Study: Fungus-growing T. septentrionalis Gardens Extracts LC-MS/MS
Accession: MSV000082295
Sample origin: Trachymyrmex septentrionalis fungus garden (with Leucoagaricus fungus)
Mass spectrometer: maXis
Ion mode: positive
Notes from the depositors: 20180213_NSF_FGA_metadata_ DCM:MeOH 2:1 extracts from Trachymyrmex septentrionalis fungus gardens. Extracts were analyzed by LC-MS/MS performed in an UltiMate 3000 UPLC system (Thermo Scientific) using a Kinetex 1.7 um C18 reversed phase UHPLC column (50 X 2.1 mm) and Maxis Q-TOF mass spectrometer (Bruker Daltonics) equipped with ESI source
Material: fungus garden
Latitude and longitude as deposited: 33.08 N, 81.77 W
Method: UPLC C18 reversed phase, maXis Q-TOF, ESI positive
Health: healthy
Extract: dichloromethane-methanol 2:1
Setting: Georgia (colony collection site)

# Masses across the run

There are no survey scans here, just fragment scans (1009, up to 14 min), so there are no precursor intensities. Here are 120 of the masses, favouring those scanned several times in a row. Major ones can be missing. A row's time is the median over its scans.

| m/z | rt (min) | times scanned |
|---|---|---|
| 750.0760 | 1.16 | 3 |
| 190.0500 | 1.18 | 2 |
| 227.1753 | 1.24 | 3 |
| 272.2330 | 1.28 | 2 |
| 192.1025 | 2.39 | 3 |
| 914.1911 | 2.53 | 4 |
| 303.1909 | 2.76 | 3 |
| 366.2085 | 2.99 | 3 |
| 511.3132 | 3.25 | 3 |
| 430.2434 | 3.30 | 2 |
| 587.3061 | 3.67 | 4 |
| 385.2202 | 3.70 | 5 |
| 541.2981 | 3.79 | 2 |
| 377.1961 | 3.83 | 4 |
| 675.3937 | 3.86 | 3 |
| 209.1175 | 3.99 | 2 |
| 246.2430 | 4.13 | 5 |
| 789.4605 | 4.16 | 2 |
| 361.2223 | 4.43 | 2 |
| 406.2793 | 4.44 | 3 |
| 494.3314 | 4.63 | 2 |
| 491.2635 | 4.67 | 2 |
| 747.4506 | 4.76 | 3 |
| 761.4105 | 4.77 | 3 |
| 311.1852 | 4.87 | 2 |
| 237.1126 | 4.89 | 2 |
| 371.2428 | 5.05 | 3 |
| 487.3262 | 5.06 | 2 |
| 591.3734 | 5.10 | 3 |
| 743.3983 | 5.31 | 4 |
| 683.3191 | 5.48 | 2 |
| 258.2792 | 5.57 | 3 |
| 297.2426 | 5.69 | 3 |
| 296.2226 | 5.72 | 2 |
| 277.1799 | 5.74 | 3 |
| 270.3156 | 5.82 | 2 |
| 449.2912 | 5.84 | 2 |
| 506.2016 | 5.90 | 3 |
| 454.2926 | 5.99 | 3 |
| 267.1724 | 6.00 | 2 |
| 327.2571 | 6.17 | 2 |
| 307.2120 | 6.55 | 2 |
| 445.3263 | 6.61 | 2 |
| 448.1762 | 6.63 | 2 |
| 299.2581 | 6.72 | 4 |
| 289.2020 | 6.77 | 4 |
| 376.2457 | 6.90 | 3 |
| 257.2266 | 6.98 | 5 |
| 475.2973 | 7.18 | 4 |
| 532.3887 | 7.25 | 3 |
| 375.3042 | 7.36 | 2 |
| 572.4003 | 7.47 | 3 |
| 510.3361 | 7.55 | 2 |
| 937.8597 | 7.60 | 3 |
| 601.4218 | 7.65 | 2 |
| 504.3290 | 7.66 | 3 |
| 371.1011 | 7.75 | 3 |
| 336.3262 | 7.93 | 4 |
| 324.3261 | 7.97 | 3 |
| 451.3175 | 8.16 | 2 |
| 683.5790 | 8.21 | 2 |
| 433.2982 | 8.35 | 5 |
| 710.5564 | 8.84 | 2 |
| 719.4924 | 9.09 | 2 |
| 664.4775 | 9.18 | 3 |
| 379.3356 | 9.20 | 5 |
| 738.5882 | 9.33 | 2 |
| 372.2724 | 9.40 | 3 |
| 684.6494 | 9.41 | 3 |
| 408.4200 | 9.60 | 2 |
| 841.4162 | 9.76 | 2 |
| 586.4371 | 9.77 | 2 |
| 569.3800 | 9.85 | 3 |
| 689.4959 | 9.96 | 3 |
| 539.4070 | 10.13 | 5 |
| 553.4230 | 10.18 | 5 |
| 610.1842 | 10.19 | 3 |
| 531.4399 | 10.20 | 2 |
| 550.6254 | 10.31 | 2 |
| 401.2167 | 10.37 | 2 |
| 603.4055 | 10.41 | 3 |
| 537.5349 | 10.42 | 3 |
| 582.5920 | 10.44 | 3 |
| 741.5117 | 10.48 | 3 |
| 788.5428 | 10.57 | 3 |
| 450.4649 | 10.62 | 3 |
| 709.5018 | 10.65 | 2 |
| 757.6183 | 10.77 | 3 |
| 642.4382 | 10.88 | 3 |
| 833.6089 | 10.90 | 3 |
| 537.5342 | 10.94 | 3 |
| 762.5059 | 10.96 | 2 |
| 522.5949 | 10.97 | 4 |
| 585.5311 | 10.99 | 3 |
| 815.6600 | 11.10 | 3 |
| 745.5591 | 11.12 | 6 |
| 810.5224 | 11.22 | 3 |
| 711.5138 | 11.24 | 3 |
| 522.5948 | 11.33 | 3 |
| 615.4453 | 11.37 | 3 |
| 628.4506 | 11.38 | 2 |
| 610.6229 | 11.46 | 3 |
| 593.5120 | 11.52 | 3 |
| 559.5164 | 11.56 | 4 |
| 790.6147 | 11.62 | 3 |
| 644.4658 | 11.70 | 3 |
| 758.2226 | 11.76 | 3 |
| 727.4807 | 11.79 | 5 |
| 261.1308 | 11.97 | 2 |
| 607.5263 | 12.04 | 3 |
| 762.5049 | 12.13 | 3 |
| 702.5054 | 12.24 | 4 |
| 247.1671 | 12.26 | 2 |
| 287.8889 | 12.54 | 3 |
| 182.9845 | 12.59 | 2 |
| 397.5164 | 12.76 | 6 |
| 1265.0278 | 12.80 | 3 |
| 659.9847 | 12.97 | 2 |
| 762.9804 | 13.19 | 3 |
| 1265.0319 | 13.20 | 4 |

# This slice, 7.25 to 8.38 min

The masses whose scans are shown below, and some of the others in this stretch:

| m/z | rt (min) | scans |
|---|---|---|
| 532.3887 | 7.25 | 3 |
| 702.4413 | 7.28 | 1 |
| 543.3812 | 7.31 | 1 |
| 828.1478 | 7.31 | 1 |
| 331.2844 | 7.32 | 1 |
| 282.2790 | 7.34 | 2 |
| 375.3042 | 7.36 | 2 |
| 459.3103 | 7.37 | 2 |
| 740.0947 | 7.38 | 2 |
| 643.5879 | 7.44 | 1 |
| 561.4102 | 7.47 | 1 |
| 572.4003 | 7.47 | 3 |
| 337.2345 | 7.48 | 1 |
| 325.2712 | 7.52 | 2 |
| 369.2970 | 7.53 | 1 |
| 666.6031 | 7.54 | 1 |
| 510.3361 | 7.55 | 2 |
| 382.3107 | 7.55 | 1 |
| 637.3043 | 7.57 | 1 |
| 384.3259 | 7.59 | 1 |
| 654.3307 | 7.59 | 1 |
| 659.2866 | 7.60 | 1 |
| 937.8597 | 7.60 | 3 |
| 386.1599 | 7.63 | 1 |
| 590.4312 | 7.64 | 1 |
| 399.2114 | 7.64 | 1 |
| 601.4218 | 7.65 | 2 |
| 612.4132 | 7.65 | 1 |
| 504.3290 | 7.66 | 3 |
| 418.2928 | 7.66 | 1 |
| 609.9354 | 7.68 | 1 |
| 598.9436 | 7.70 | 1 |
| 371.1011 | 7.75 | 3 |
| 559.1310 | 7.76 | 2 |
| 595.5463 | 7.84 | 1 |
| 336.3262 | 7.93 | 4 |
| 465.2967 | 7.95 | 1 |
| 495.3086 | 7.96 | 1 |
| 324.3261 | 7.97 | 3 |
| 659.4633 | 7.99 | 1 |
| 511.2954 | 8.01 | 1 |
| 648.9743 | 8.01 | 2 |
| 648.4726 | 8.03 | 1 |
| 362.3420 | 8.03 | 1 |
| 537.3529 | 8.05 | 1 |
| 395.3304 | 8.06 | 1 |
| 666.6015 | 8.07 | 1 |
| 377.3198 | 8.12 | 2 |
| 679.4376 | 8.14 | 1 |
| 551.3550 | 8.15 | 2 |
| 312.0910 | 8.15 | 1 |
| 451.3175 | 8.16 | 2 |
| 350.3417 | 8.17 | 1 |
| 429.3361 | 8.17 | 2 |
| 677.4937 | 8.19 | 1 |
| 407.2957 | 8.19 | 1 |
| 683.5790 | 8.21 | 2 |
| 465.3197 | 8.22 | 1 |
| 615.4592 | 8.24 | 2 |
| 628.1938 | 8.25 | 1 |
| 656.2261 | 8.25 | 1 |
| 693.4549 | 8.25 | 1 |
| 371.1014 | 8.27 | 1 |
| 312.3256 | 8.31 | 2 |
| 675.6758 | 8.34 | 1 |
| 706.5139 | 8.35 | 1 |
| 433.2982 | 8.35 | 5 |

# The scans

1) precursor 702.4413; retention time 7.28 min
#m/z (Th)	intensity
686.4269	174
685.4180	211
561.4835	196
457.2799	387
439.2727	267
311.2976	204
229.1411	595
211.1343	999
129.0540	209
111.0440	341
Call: Ion C36H64NO12+, likely [M+NH4]+ of C36H60O12; structure open. This scan alone may not settle the call.
Peaks:
- 111.0440: C6H7O2+
- 129.0540: C6H9O3+
- 211.1343: C12H19O3+
- 439.2727: C24H39O7+
- 457.2799: C24H41O8+
- 685.4180: C36H61O12+ (NH3 lost)
- 686.4269: C36H62O12+•

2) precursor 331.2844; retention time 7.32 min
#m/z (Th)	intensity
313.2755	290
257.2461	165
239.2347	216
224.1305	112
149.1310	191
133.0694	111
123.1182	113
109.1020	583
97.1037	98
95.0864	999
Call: A weak lead: MG 16:0, C19H38O4, [M+H]+.
Peaks:
- 95.0864: C7H11+
- 109.1020: C8H13+
- 123.1182: C9H15+
- 257.2461: C16H33O2+ (C3H6O2 lost)
- 313.2755: C19H37O3+ (H2O lost)

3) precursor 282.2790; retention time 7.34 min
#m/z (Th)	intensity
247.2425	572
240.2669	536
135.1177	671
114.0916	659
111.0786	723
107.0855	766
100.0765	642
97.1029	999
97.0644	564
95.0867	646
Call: The ion is C18H36NO+.
Peaks:
- 95.0867: C7H11+ (C11H25NO lost)
- 97.0644: C6H9O+ (C12H27N lost)
- 100.0765: C5H10NO+ (C13H26 lost)
- 107.0855: C8H11+
- 114.0916: C6H12NO+ (C12H24 lost)
- 135.1177: C10H15+
- 240.2669: C16H34N+ (C2H2O lost)
- 247.2425: C18H31+ (H2O + NH3 lost)

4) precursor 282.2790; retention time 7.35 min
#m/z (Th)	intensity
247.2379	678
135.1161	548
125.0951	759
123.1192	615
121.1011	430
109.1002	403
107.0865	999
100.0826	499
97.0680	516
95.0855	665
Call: A weak lead: FA 18:1 amide, C18H35NO, [M+H]+.

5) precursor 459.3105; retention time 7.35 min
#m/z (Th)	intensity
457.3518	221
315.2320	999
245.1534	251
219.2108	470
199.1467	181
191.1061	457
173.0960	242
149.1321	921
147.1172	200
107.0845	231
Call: Ion C28H43O5+, likely [M+H]+ of C28H42O5; structure open.
Peaks:
- 107.0845: C8H11+
- 147.1172: C11H15+
- 149.1321: C11H17+
- 173.0960: C12H13O+
- 191.1061: C12H15O2+
- 219.2108: C16H27+
- 245.1534: C16H21O2+
- 315.2320: C21H31O2+ (C7H12O3 lost)
Structure candidates for C28H42O5 [M+H]+, most likely first:
- Chaxine B, CC(C)C(C)C=CC(C)C1CCC2C(=CC(=O)OC3(C)CCC(O)CC3=O)C(=O)CCC21C 19%
- none of these 81%

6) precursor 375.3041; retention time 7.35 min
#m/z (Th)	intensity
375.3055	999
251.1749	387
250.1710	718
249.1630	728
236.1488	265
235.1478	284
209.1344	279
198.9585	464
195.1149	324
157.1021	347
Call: Tentative composition C28H39+.

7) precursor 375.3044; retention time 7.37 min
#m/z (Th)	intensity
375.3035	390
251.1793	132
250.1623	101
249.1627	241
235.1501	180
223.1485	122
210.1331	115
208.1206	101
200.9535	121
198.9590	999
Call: Formula: undetermined. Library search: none.

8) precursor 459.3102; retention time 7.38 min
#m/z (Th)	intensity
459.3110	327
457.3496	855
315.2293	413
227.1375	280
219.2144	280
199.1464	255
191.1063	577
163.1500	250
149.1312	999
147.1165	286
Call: Tentative composition C28H43O5+. This scan alone may not settle the call.

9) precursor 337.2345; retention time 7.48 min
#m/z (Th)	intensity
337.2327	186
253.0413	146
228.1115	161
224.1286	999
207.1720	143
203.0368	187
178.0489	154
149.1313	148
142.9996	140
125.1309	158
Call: Formula: undetermined. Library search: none.

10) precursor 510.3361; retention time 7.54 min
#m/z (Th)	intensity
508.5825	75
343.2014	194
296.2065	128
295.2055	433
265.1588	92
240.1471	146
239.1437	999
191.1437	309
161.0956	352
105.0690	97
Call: Ion C35H44NO2+, likely [M+NH4]+ of C35H40O2; structure open.
Peaks:
- 105.0690: C8H9+
- 161.0956: C11H13O+
- 191.1437: C13H19O+
- 239.1437: C17H19O+
- 265.1588: C19H21O+
- 295.2055: C21H27O+

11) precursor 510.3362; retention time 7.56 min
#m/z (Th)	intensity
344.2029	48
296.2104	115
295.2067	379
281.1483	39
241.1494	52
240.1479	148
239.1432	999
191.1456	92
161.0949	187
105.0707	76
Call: Ion C35H44NO2+, likely [M+NH4]+ of C35H40O2; structure open.
Peaks:
- 105.0707: C8H9+
- 239.1432: C17H19O+
- 295.2067: C21H27O+
- 344.2029: C24H26NO+ (C11H18O lost)

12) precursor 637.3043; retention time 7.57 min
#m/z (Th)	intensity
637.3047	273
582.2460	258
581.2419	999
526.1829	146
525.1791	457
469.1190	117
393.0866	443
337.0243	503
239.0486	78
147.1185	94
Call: Tentative composition C33H51O8P2+.
Peaks:
- 393.0866: C15H23O8P2+
- 469.1190: C21H27O8P2+ (C12H24 lost)
- 525.1791: C25H35O8P2+ (C8H16 lost)
- 581.2419: C29H43O8P2+ (C4H8 lost)
- 637.3047: C33H51O8P2+ (precursor)

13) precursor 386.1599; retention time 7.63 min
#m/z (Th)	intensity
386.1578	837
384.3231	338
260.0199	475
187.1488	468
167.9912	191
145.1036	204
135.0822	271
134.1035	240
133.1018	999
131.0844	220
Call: By mass alone: 133.1018 C10H13+. Formula: undetermined. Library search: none.

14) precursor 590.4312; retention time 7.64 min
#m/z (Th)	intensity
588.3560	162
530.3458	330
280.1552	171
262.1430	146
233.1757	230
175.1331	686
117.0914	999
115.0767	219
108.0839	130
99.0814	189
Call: By mass alone: 115.0767 C6H11O2+, 99.0814 C6H11O+. Formula: undetermined. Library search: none.

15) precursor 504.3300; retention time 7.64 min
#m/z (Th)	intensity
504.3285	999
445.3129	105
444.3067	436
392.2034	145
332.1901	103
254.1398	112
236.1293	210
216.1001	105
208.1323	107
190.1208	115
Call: Ion C27H47NNaO6+, likely [M+Na]+ of C27H47NO6; structure open. This scan alone may not settle the call.
Peaks:
- 190.1208: C10H17NNaO+
- 216.1001: C11H15NNaO2+
- 236.1293: C13H18NO3+
- 254.1398: C13H20NO4+
- 392.2034: C19H31NNaO6+ (C8H16 lost)
- 444.3067: C25H43NNaO4+ (C2H4O2 lost)
- 504.3285: C27H47NNaO6+ (precursor)

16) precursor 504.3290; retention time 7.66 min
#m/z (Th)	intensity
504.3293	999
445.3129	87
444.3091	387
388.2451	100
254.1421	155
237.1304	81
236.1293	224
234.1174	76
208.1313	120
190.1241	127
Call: Tentative composition C27H47NNaO6+.
Peaks:
- 190.1241: C12H16NO+
- 208.1313: C10H19NNaO2+
- 236.1293: C13H18NO3+
- 388.2451: C21H35NNaO4+ (C6H12O2 lost)
- 444.3091: C25H43NNaO4+ (C2H4O2 lost)
- 504.3293: C27H47NNaO6+ (precursor)

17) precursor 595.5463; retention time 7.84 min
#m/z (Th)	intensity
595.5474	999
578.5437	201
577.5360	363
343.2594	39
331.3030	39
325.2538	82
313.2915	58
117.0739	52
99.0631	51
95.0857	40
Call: Neutral losses: H2O to 577.5360. By mass alone: 95.0857 C7H11+. Formula candidates: C38H75O2S+ 0.11. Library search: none.

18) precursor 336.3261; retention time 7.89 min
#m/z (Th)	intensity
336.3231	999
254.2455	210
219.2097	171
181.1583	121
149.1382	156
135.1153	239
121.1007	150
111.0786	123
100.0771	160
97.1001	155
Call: By mass alone: 97.1001 C7H13+. Formula: undetermined. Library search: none.

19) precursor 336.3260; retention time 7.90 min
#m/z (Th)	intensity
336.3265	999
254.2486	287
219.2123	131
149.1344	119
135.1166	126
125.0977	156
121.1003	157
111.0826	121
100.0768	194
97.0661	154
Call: Tentative composition C22H42NO+.

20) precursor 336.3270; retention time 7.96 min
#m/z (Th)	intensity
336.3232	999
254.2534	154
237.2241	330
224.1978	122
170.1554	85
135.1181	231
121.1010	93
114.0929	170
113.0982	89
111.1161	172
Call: By mass alone: 170.1554 C10H20NO+, 135.1181 C10H15+, 121.1010 C9H13+, 111.1161 C8H15+. Formula: undetermined. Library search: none.

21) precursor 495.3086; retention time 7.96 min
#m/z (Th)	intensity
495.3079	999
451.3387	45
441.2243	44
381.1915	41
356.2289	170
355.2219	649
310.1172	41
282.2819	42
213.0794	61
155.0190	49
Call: Ion C29H44NaO5+, likely [M+Na]+ of C29H44O5; structure open. This scan alone may not settle the call.
Peaks:
- 355.2219: C21H32NaO3+ (C8H12O2 lost)
- 495.3079: C29H44NaO5+ (precursor)

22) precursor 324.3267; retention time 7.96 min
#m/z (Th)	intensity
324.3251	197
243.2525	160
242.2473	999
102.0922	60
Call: Ion C21H42NO+, likely [M+H]+ of C21H41NO; structure open.
Peaks:
- 102.0922: C5H12NO+
- 242.2473: C15H32NO+ (C6H10 lost)
- 324.3251: C21H42NO+ (precursor)
Structure candidates for C21H41NO [M+H]+, most likely first:
- CCCCCCCCCCCCCCC(=O)NC1CCCCC1 (in silico) 23%
- none of these 77%

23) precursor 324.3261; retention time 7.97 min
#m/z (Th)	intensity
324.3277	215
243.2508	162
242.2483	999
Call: Ion C21H42NO+, likely [M+H]+ of C21H41NO; structure open. This scan alone may not settle the call.
Peaks:
- 242.2483: C15H32NO+ (C6H10 lost)
- 324.3277: C21H42NO+ (precursor)

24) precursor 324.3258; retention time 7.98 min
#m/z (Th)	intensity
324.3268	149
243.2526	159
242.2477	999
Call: Ion C21H42NO+, likely [M+H]+ of C21H41NO; structure open.
Peaks:
- 242.2477: C15H32NO+ (C6H10 lost)
- 324.3268: C21H42NO+ (precursor)
Structure candidates for C21H41NO [M+H]+, most likely first:
- CCCCCCCCCCCCCCC(=O)NC1CCCCC1 (in silico) 23%
- none of these 77%

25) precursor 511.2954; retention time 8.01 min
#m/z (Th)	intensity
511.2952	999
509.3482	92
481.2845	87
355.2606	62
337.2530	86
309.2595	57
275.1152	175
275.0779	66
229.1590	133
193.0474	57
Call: Neutral losses: CH2O to 481.2845. Formula: undetermined. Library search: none.

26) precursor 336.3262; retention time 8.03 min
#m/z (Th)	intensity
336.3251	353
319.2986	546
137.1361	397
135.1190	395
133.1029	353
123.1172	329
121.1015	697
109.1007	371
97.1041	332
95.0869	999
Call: The ion is C22H42NO+.

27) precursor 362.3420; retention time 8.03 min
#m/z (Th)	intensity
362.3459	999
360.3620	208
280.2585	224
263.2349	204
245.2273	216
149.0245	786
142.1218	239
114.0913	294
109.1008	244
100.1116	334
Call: By mass alone: 100.1116 C6H14N+. Formula: undetermined. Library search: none.

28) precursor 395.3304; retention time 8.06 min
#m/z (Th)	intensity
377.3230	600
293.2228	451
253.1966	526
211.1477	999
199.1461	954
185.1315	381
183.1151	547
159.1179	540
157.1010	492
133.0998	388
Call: Tentative composition C28H43O+.

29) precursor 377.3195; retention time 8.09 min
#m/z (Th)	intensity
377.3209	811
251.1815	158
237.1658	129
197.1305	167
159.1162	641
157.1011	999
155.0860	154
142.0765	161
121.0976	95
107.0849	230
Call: Tentative composition C28H41+.
Peaks:
- 107.0849: C8H11+
- 155.0860: C12H11+
- 157.1011: C12H13+
- 159.1162: C12H15+
- 237.1658: C18H21+ (C10H20 lost)
- 251.1815: C19H23+ (C9H18 lost)
- 377.3209: C28H41+ (precursor)
Structure candidates, most likely first:
- 1alpha-hydroxyvitamin D2, C=C1C(=CC=C2CCCC3(C)C2CCC3C(C)C=CC(C)C(C)C)CC(O)CC1O as [M+H-2H2O]+ 13%
- Cc1cccc2c1CCC1(C)C2CC=C2C3CC(C)(C)CCC3(C)CCC21C as [M+H]+ 8%
- none of these 79%

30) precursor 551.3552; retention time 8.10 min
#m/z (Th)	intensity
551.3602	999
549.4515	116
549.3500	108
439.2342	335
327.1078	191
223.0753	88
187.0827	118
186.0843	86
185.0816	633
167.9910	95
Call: Ion C29H52NaO8+, likely [M+Na]+ of C29H52O8; structure open. This scan alone may not settle the call.
Peaks:
- 185.0816: C9H13O4+
- 223.0753: C15H11O2+
- 327.1078: C13H20NaO8+
- 551.3602: C29H52NaO8+ (precursor)

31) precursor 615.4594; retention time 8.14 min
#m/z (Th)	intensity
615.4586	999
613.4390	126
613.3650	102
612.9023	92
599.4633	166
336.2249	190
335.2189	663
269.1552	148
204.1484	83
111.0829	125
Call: Tentative composition C36H64NaO6+.

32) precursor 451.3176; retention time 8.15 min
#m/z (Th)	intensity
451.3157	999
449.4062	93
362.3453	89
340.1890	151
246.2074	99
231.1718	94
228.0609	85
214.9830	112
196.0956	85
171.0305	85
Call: The ion is C28H44NaO3+. Another ion of the same compound would help confirm this.

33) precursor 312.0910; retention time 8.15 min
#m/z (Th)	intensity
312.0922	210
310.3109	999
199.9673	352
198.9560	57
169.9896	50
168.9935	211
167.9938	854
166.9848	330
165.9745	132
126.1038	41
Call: Ion C15H22NS3+, likely [M+H]+ of C15H21NS3; structure open. Likely class: Benzothiazoles.
Peaks:
- 166.9848: C7H5NS2+•
- 167.9938: C7H6NS2+ (C8H16S lost)
- 199.9673: C7H6NS3+ (C8H16 lost)
- 312.0922: C15H22NS3+ (precursor)
Structure candidates for C15H21NS3 [M+H]+, most likely first:
- 2-(octyldisulfanyl)-1,3-benzothiazole, CCCCCCCCSSc1nc2ccccc2s1 44%
- 2-(2-ethylhexyldisulfanyl)-1,3-benzothiazole, CCCCC(CC)CSSc1nc2ccccc2s1 7%
- none of these 49%

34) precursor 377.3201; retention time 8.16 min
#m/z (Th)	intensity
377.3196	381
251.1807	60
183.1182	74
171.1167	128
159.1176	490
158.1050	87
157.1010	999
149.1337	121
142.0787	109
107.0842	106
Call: Tentative composition C28H41+.
Peaks:
- 142.0787: C11H10+•
- 149.1337: C11H17+
- 157.1010: C12H13+
- 159.1176: C12H15+
- 171.1167: C13H15+
- 183.1182: C14H15+ (C14H26 lost)
- 251.1807: C19H23+ (C9H18 lost)
- 377.3196: C28H41+ (precursor)

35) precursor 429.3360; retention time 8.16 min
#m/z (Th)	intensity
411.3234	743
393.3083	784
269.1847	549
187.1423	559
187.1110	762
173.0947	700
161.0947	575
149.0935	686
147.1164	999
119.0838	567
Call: The ion is C28H45O3+. Much of the strong signal is not assigned to this ion.

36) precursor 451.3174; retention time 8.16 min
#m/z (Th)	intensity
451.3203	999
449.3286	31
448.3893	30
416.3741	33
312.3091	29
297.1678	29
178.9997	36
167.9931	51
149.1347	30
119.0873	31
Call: The ion is C28H44NaO3+. Another ion of the same compound would help confirm this.

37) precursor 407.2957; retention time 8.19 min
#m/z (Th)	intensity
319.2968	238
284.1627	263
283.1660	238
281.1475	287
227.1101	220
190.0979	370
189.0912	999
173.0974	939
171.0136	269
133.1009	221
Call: By mass alone: 133.1009 C10H13+. Formula: undetermined. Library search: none.

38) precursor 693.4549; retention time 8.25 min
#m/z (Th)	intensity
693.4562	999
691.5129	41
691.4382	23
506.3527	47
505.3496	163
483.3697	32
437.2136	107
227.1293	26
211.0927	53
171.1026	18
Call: Tentative composition C37H66NaO10+.
Peaks:
- 171.1026: C9H15O3+
- 211.0927: C9H16NaO4+
- 227.1293: C12H19O4+
- 437.2136: C21H34NaO8+
- 693.4562: C37H66NaO10+ (precursor)

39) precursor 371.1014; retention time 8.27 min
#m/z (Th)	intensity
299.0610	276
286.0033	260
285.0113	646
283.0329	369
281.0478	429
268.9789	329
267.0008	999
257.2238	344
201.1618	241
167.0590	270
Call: Formula: undetermined. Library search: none.

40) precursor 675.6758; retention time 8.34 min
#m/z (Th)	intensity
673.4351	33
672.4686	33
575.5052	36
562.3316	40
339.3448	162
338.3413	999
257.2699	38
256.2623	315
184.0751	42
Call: The ion is C44H87N2O2+.
Peaks:
- 256.2623: C16H34NO+
- 338.3413: C22H44NO+

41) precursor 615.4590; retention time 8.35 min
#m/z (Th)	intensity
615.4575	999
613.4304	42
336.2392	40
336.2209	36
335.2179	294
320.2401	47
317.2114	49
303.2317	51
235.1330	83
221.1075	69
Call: Tentative composition C36H64NaO6+.
Peaks:
- 235.1330: C14H19O3+
- 335.2179: C18H32NaO4+
- 615.4575: C36H64NaO6+ (precursor)

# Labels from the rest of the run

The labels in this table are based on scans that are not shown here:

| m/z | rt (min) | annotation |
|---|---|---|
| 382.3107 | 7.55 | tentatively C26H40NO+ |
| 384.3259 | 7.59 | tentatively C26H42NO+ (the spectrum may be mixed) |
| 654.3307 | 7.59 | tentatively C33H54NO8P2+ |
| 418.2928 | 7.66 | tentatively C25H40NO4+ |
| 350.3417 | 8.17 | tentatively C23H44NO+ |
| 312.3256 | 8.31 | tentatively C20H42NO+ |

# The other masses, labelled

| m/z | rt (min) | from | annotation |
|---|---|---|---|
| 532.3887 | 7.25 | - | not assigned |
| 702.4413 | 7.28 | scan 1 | probably C36H60O12 [M+NH4]+ |
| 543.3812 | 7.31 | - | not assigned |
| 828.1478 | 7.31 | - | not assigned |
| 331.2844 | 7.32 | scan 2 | tentatively MG 16:0, C19H38O4 [M+H]+ |
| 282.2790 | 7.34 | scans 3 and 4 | tentatively FA 18:1 amide, C18H35NO [M+H]+, usually a lab contaminant |
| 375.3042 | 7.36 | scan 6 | tentatively C28H39+ |
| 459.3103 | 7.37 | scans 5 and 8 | probably C28H42O5 [M+H]+ |
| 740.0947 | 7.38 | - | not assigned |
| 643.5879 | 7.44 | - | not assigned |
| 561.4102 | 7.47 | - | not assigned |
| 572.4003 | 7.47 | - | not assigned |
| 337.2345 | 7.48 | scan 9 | not assigned |
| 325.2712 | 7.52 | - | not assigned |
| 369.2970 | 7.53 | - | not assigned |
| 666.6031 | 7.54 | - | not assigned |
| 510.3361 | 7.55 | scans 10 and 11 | probably C35H40O2 [M+NH4]+ |
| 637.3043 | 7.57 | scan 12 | tentatively C33H51O8P2+ |
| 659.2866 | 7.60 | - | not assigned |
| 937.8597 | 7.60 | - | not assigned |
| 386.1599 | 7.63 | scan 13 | not assigned |
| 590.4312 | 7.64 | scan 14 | not assigned |
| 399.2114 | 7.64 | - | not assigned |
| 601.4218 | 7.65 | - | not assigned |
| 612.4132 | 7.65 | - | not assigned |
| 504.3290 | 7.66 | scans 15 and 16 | probably C27H47NO6 [M+Na]+ |
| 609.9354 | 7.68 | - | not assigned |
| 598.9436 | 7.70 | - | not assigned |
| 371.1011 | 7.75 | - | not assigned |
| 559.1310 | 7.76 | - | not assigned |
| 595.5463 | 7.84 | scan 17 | not assigned |
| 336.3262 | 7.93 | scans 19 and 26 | tentatively C22H42NO+ |
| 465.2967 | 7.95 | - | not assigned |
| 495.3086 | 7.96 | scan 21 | probably C29H44O5 [M+Na]+ |
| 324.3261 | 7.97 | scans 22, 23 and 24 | probably C21H41NO [M+H]+ |
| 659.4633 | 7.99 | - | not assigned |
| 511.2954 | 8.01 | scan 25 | not assigned |
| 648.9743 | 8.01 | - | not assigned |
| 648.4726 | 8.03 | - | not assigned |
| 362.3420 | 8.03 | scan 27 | not assigned |
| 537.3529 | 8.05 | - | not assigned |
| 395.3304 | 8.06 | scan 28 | tentatively C28H43O+ |
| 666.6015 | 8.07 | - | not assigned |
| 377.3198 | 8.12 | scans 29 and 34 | tentatively C28H41+ |
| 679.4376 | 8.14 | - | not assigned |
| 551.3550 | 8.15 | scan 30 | probably C29H52O8 [M+Na]+ |
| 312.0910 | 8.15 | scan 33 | probably C15H21NS3 [M+H]+ |
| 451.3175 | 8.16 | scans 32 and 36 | probably C28H44NaO3+ |
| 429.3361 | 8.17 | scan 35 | probably C28H45O3+ (the spectrum may be mixed) |
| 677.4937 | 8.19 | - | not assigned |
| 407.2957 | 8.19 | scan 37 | not assigned |
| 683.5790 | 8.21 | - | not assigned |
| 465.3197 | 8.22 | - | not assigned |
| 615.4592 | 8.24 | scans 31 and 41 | tentatively C36H64NaO6+ |
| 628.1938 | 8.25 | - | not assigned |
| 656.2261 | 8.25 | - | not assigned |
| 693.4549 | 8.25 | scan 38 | tentatively C37H66NaO10+ |
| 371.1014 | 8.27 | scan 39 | not assigned |
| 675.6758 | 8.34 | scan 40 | C44H87N2O2+ |
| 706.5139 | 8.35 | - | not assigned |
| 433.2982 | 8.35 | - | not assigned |